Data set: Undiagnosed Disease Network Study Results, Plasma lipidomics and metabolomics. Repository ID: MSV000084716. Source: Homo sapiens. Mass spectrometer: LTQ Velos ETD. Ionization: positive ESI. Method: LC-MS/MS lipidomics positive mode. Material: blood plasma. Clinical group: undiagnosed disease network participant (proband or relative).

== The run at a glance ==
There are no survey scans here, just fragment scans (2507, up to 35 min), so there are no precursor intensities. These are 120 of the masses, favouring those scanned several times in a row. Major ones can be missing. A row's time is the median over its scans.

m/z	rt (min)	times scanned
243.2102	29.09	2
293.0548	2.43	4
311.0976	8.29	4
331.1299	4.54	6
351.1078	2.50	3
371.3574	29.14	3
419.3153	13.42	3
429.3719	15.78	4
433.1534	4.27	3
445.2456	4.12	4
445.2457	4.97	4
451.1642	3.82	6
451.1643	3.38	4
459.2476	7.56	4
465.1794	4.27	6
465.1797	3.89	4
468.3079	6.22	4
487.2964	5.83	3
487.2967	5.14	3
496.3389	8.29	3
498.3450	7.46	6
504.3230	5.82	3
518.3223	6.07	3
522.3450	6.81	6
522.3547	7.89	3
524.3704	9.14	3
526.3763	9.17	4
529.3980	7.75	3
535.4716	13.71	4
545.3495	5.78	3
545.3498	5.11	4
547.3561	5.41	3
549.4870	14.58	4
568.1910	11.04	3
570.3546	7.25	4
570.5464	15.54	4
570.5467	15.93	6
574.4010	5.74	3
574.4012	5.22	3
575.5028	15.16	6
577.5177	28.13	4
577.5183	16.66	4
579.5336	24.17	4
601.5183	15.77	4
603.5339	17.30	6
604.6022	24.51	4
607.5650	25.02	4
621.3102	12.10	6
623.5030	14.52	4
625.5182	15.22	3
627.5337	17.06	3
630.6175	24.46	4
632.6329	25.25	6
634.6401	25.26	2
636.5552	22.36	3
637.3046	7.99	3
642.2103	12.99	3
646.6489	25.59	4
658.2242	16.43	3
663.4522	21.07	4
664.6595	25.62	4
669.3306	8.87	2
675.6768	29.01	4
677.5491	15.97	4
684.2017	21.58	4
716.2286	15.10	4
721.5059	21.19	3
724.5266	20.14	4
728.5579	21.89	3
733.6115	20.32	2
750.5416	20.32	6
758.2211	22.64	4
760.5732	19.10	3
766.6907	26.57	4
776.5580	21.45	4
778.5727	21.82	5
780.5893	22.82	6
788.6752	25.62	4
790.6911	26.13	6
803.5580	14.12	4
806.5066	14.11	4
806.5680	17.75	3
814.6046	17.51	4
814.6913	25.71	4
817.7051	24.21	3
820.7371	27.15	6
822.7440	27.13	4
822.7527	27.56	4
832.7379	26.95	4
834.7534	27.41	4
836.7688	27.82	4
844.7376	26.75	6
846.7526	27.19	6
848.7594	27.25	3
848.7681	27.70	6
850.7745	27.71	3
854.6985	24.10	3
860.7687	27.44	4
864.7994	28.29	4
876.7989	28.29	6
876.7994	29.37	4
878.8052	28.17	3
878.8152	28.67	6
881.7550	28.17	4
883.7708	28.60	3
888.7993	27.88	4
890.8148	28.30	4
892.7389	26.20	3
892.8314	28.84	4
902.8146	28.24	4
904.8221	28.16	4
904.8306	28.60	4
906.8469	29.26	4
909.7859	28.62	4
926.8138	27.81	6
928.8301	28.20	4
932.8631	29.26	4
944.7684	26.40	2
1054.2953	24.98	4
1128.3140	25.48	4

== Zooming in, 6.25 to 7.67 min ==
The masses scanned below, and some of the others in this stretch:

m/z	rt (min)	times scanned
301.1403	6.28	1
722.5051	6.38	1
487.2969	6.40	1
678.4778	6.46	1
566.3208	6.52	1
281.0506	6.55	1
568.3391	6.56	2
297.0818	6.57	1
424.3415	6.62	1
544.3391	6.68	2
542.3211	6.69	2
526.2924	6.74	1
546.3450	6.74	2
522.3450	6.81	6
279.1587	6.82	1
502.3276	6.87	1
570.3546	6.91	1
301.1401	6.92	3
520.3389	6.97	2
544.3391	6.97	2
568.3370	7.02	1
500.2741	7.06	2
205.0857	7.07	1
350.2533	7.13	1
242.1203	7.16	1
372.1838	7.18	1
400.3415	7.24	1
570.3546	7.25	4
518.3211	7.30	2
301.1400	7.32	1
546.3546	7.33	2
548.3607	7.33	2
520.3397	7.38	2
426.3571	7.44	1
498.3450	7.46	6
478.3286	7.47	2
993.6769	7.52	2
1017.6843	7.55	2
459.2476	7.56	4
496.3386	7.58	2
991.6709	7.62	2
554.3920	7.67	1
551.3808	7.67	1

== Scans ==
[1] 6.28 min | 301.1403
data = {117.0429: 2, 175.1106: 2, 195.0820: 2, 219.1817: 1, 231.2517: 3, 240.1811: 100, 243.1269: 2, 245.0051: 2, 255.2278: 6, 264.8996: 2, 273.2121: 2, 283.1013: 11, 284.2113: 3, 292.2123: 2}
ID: Ion formula C16H22NaO4+; adduct and structure open. Another ion of the same compound would help confirm this. Some main peaks are unassigned, so the spectrum may be mixed.

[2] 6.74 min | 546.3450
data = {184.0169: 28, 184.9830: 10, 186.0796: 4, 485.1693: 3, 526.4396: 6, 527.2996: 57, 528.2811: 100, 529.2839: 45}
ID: Best ion formula, uncertain: C28H51NO7P+. The selected precursor is its M+2 isotope peak.

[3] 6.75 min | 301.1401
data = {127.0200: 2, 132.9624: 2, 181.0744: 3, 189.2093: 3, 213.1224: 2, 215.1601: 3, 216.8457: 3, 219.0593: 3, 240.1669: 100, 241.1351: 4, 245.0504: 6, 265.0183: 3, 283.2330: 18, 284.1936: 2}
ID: Best ion formula, uncertain: C16H22NaO4+. A better scan would help confirm this. Some main peaks are unassigned, so the spectrum may be mixed.

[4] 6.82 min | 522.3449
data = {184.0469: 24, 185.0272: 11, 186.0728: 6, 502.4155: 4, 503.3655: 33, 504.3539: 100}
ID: Best ion formula, uncertain: C26H51NO7P+. The selected precursor is its M+2 isotope peak.

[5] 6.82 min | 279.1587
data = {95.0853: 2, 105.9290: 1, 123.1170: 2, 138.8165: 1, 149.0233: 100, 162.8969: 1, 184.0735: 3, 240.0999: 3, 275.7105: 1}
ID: Tentatively Dibutyl phthalate, CCCCOC(=O)c1ccccc1C(=O)OCCCC or a related isomer (C16H22O4, [M+H]+). Confidence 0.52. Class: Benzene and substituted derivatives.
Peak formulas, by exact mass: m/z 149.0233 C8H5O3+

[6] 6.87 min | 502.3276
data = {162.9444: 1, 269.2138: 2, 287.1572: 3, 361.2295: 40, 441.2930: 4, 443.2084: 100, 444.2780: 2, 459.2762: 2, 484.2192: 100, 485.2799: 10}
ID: Best ion formula, uncertain: C26H49NO6P+. A better scan would help confirm this. Some main peaks are unassigned, so the spectrum may be mixed.

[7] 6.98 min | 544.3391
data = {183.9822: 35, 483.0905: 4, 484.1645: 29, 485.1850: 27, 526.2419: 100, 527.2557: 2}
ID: Ion formula C28H51NO7P+; adduct and structure open. A better scan would help confirm this. Some main peaks are unassigned, so the spectrum may be mixed.

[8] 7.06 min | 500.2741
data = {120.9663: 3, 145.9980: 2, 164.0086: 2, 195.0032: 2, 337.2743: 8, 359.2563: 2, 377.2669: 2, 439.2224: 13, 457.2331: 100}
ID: Tentatively the lipid LPE 18:2 (C23H44NO7P, [M+Na]+). Confidence 0.53.
Peak formulas, by exact mass: m/z 337.2743 C21H37O3+; m/z 439.2224 C21H37NaO6P+ (loss of C2H7NO); m/z 457.2331 C21H39NaO7P+ (loss of C2H5N)

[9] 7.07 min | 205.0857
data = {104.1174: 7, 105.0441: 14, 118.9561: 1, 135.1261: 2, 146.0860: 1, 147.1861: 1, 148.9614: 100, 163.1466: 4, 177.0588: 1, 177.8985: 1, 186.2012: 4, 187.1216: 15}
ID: Best ion formula, uncertain: C12H13O3+. A better scan would help confirm this. Some main peaks are unassigned, so the spectrum may be mixed.

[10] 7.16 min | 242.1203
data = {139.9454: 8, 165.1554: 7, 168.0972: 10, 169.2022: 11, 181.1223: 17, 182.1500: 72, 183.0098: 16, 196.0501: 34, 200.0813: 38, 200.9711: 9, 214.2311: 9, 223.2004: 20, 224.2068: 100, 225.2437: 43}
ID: Best ion formula, uncertain: C12H20NO2S+. A better scan would help confirm this. Some main peaks are unassigned, so the spectrum may be mixed.

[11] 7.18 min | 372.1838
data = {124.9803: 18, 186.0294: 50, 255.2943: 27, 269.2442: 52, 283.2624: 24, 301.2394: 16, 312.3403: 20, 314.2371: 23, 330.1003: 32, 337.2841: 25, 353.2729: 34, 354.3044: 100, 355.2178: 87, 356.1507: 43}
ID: No annotation.

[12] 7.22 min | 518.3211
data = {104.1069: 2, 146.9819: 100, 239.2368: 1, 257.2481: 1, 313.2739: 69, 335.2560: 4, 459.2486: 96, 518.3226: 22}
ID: Tentatively the lipid LPC 16:0 (C24H50NO7P, [M+Na]+). Confidence 0.64.
Peak formulas, by exact mass: m/z 146.9819 C2H5NaO4P+; m/z 313.2739 C19H37O3+; m/z 459.2486 C21H41NaO7P+ (loss of C3H9N); m/z 518.3226 C24H50NNaO7P+ precursor

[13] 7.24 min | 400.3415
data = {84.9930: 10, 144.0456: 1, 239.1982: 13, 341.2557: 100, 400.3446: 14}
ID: Ion formula C23H46NO4+; adduct and structure open. A better scan would help confirm this.

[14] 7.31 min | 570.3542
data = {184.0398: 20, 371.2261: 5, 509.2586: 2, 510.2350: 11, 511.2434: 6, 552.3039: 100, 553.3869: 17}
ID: Ion formula C30H53NO7P+; adduct and structure open. A better scan would help confirm this. Some main peaks are unassigned, so the spectrum may be mixed.

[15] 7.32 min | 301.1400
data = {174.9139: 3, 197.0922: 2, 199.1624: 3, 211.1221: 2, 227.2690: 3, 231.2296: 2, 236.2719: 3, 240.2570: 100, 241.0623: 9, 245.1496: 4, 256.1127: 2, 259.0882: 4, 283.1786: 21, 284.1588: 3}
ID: Ion formula C16H22NaO4+; adduct and structure open. Another ion of the same compound would help confirm this. Some main peaks are unassigned, so the spectrum may be mixed.

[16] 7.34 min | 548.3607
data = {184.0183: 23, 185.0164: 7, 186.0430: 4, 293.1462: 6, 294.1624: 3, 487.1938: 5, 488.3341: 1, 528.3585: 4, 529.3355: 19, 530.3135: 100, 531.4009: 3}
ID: Best ion formula, uncertain: C28H53NO7P+. The selected precursor is its M+2 isotope peak.

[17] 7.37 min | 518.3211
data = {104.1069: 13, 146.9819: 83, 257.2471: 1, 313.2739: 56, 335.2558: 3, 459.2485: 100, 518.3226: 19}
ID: Tentatively the lipid LPC 16:0 (C24H50NO7P, [M+Na]+). Confidence 0.64.
Peak formulas, by exact mass: m/z 104.1069 C5H14NO+; m/z 146.9819 C2H5NaO4P+; m/z 313.2739 C19H37O3+; m/z 459.2485 C21H41NaO7P+ (loss of C3H9N); m/z 518.3226 C24H50NNaO7P+ precursor

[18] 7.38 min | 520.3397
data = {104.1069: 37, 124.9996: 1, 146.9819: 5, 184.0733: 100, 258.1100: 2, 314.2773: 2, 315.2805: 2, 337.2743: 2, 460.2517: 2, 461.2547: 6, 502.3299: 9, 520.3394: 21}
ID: Likely formula C26H50NO7P ([M+H]+, ion C26H51NO7P+). Confidence 0.96. Class: Glycerophospholipids.
Peak formulas, by exact mass: m/z 104.1069 C5H14NO+; m/z 184.0733 C5H15NO4P+; m/z 502.3299 C26H49NO6P+ (loss of H2O); m/z 520.3394 C26H51NO7P+ precursor

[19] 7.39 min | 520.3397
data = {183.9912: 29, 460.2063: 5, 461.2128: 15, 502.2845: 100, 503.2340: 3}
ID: Ion formula C26H51NO7P+; adduct and structure open. A better scan would help confirm this. Some main peaks are unassigned, so the spectrum may be mixed.

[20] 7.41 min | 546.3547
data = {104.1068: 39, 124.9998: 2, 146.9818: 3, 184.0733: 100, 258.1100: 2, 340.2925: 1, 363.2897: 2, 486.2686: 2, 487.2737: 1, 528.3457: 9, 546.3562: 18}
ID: Probably LPC 20:3, C28H52NO7P, as [M+H]+. Confidence 0.72.
Peak formulas, by exact mass: m/z 104.1068 C5H14NO+; m/z 184.0733 C5H15NO4P+; m/z 528.3457 C28H51NO6P+ (loss of H2O); m/z 546.3562 C28H53NO7P+ precursor

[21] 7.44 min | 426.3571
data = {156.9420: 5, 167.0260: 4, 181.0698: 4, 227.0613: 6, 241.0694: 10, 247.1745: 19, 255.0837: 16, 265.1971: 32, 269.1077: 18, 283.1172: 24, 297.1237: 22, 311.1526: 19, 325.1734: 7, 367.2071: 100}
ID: Best ion formula, uncertain: C25H48NO4+. A better scan would help confirm this. Some main peaks are unassigned, so the spectrum may be mixed.

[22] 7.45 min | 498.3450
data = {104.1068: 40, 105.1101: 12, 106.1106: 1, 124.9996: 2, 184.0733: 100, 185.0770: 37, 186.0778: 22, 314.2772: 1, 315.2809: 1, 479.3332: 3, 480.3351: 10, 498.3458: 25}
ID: Best ion formula, uncertain: C24H51NO7P+. The selected precursor is its M+2 isotope peak. Confidence 0.85.

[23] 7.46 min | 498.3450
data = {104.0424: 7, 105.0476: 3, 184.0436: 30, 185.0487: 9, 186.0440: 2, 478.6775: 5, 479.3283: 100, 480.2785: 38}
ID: Best ion formula, uncertain: C24H51NO7P+. The selected precursor is its M+2 isotope peak.

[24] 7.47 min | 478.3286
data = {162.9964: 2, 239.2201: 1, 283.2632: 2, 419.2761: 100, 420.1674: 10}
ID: Ion formula C24H49NO6P+; adduct and structure open. A better scan would help confirm this.

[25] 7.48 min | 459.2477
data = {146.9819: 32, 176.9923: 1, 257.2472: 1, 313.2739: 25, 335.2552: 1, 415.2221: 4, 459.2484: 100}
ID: Tentatively C=COP(=O)(O)OCC(O)COC(=O)CCCCCCCCCCCCCCC or a related isomer (C21H41O7P, [M+Na]+). Confidence 0.51. Class: Glycerophospholipids.
Peak formulas, by exact mass: m/z 146.9819 C2H5NaO4P+; m/z 313.2739 C19H37O3+; m/z 415.2221 C19H37NaO6P+ (loss of C2H4O); m/z 459.2484 C21H41NaO7P+ precursor
Chance of each structure for C21H41O7P [M+Na]+: C=COP(=O)(O)OCC(O)COC(=O)CCCCCCCCCCCCCCC (0.25); CCCCCCCCCCCCCCCC(=O)OCC(O)COP1(=O)OCCO1 (in silico) (0.10); none of these (0.65)

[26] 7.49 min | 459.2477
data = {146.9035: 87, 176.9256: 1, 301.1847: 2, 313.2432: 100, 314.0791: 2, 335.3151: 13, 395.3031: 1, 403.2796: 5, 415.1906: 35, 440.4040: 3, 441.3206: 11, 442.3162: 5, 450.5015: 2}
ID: Best ion formula, uncertain: C21H41NaO7P+. A better scan would help confirm this. Some main peaks are unassigned, so the spectrum may be mixed.

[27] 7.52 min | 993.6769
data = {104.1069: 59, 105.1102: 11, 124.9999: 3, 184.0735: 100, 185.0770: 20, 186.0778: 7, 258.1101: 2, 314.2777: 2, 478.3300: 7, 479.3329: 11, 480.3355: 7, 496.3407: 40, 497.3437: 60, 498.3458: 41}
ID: Best ion formula, uncertain: C48H101N2O14P2+. The selected precursor is its M+2 isotope peak. Confidence 0.56.

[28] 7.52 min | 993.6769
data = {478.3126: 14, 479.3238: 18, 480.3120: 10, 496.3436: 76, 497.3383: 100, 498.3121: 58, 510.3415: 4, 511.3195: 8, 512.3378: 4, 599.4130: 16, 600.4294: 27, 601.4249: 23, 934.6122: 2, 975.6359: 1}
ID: Best ion formula, uncertain: C48H101N2O14P2+. The selected precursor is its M+2 isotope peak. Confidence 0.57.

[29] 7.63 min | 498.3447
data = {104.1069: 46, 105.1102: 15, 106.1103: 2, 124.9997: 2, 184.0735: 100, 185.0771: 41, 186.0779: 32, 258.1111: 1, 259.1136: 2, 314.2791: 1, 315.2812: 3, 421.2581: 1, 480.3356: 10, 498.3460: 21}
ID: Best ion formula, uncertain: C24H51NO7P+. The selected precursor is its M+2 isotope peak. Confidence 0.56.

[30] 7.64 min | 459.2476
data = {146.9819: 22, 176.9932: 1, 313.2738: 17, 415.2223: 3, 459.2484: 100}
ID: Tentatively C=COP(=O)(O)OCC(O)COC(=O)CCCCCCCCCCCCCCC or a related isomer (C21H41O7P, [M+Na]+). Confidence 0.51.
Peak formulas, by exact mass: m/z 146.9819 C2H5NaO4P+; m/z 313.2738 C19H37O3+; m/z 415.2223 C19H37NaO6P+ (loss of C2H4O); m/z 459.2484 C21H41NaO7P+ precursor
Chance of each structure for C21H41O7P [M+Na]+: C=COP(=O)(O)OCC(O)COC(=O)CCCCCCCCCCCCCCC (0.25); CCCCCCCCCCCCCCCC(=O)OCC(O)COP1(=O)OCCO1 (in silico) (0.10); none of these (0.65)

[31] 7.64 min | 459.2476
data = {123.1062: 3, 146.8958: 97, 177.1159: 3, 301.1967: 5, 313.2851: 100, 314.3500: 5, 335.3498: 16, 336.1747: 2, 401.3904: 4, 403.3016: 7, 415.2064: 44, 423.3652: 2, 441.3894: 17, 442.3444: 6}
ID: Best ion formula, uncertain: C21H41NaO7P+. A better scan would help confirm this. Some main peaks are unassigned, so the spectrum may be mixed.

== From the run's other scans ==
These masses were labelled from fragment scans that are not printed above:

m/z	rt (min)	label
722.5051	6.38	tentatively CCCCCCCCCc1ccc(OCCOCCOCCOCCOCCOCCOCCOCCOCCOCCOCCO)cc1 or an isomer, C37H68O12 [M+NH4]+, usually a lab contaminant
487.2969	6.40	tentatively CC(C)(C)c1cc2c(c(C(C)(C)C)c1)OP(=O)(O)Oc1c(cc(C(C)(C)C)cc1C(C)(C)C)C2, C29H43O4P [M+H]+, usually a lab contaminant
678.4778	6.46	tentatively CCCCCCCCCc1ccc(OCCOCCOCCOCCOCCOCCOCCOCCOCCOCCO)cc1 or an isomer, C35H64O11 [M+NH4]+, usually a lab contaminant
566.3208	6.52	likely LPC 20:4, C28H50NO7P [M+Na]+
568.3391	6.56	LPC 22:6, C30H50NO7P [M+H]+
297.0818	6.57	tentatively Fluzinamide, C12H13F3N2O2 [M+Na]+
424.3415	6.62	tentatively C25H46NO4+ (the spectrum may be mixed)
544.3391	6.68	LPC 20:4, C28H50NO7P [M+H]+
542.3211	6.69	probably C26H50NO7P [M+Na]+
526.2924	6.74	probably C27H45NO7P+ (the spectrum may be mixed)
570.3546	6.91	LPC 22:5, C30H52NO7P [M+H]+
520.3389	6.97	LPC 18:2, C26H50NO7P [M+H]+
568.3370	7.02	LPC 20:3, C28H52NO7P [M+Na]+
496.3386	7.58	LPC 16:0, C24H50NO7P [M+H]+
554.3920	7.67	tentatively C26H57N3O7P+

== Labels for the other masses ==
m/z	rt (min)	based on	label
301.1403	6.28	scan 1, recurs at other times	probably C16H22NaO4+ (the spectrum may be mixed) (perhaps background, or a peak's tail)
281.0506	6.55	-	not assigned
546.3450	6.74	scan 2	perhaps an isotope peak of C28H51NO7P+
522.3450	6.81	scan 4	perhaps an isotope peak of C26H51NO7P+
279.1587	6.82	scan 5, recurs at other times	tentatively Dibutyl phthalate or an isomer, C16H22O4 [M+H]+, usually a lab contaminant (perhaps background, or a peak's tail)
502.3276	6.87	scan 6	tentatively C26H49NO6P+ (the spectrum may be mixed)
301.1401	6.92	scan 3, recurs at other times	tentatively C16H22NaO4+ (the spectrum may be mixed) (perhaps background, or a peak's tail)
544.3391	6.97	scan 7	probably C28H51NO7P+ (the spectrum may be mixed)
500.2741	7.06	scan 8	tentatively LPE 18:2, C23H44NO7P [M+Na]+
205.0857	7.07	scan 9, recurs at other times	tentatively C12H13O3+ (the spectrum may be mixed) (perhaps background, or a peak's tail)
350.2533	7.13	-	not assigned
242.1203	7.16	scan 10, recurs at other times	tentatively C12H20NO2S+ (the spectrum may be mixed) (perhaps background, or a peak's tail)
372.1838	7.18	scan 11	not assigned
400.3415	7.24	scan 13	probably C23H46NO4+
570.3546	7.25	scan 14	probably C30H53NO7P+ (the spectrum may be mixed)
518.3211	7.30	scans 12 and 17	tentatively LPC 16:0, C24H50NO7P [M+Na]+
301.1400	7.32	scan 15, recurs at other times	probably C16H22NaO4+ (the spectrum may be mixed) (perhaps background, or a peak's tail)
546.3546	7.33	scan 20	likely LPC 20:3, C28H52NO7P [M+H]+
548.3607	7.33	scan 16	perhaps an isotope peak of C28H53NO7P+
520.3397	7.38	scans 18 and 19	probably C26H50NO7P [M+H]+
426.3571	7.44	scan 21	tentatively C25H48NO4+ (the spectrum may be mixed)
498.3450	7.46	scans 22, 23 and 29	perhaps an isotope peak of C24H51NO7P+
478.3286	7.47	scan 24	probably C24H49NO6P+
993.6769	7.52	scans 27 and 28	perhaps an isotope peak of C48H101N2O14P2+
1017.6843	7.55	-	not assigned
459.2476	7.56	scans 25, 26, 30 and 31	tentatively C=COP(=O)(O)OCC(O)COC(=O)CCCCCCCCCCCCCCC or an isomer, C21H41O7P [M+Na]+
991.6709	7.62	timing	probably [2M+H]+ of the molecule that gives 496.3386 (LPC 16:0)
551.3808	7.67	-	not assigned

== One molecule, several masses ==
- At 7.58 min, 2 masses probably come from one molecule, LPC 16:0 (C24H50NO7P): 496.3386 [M+H]+ and 991.6709 [2M+H]+.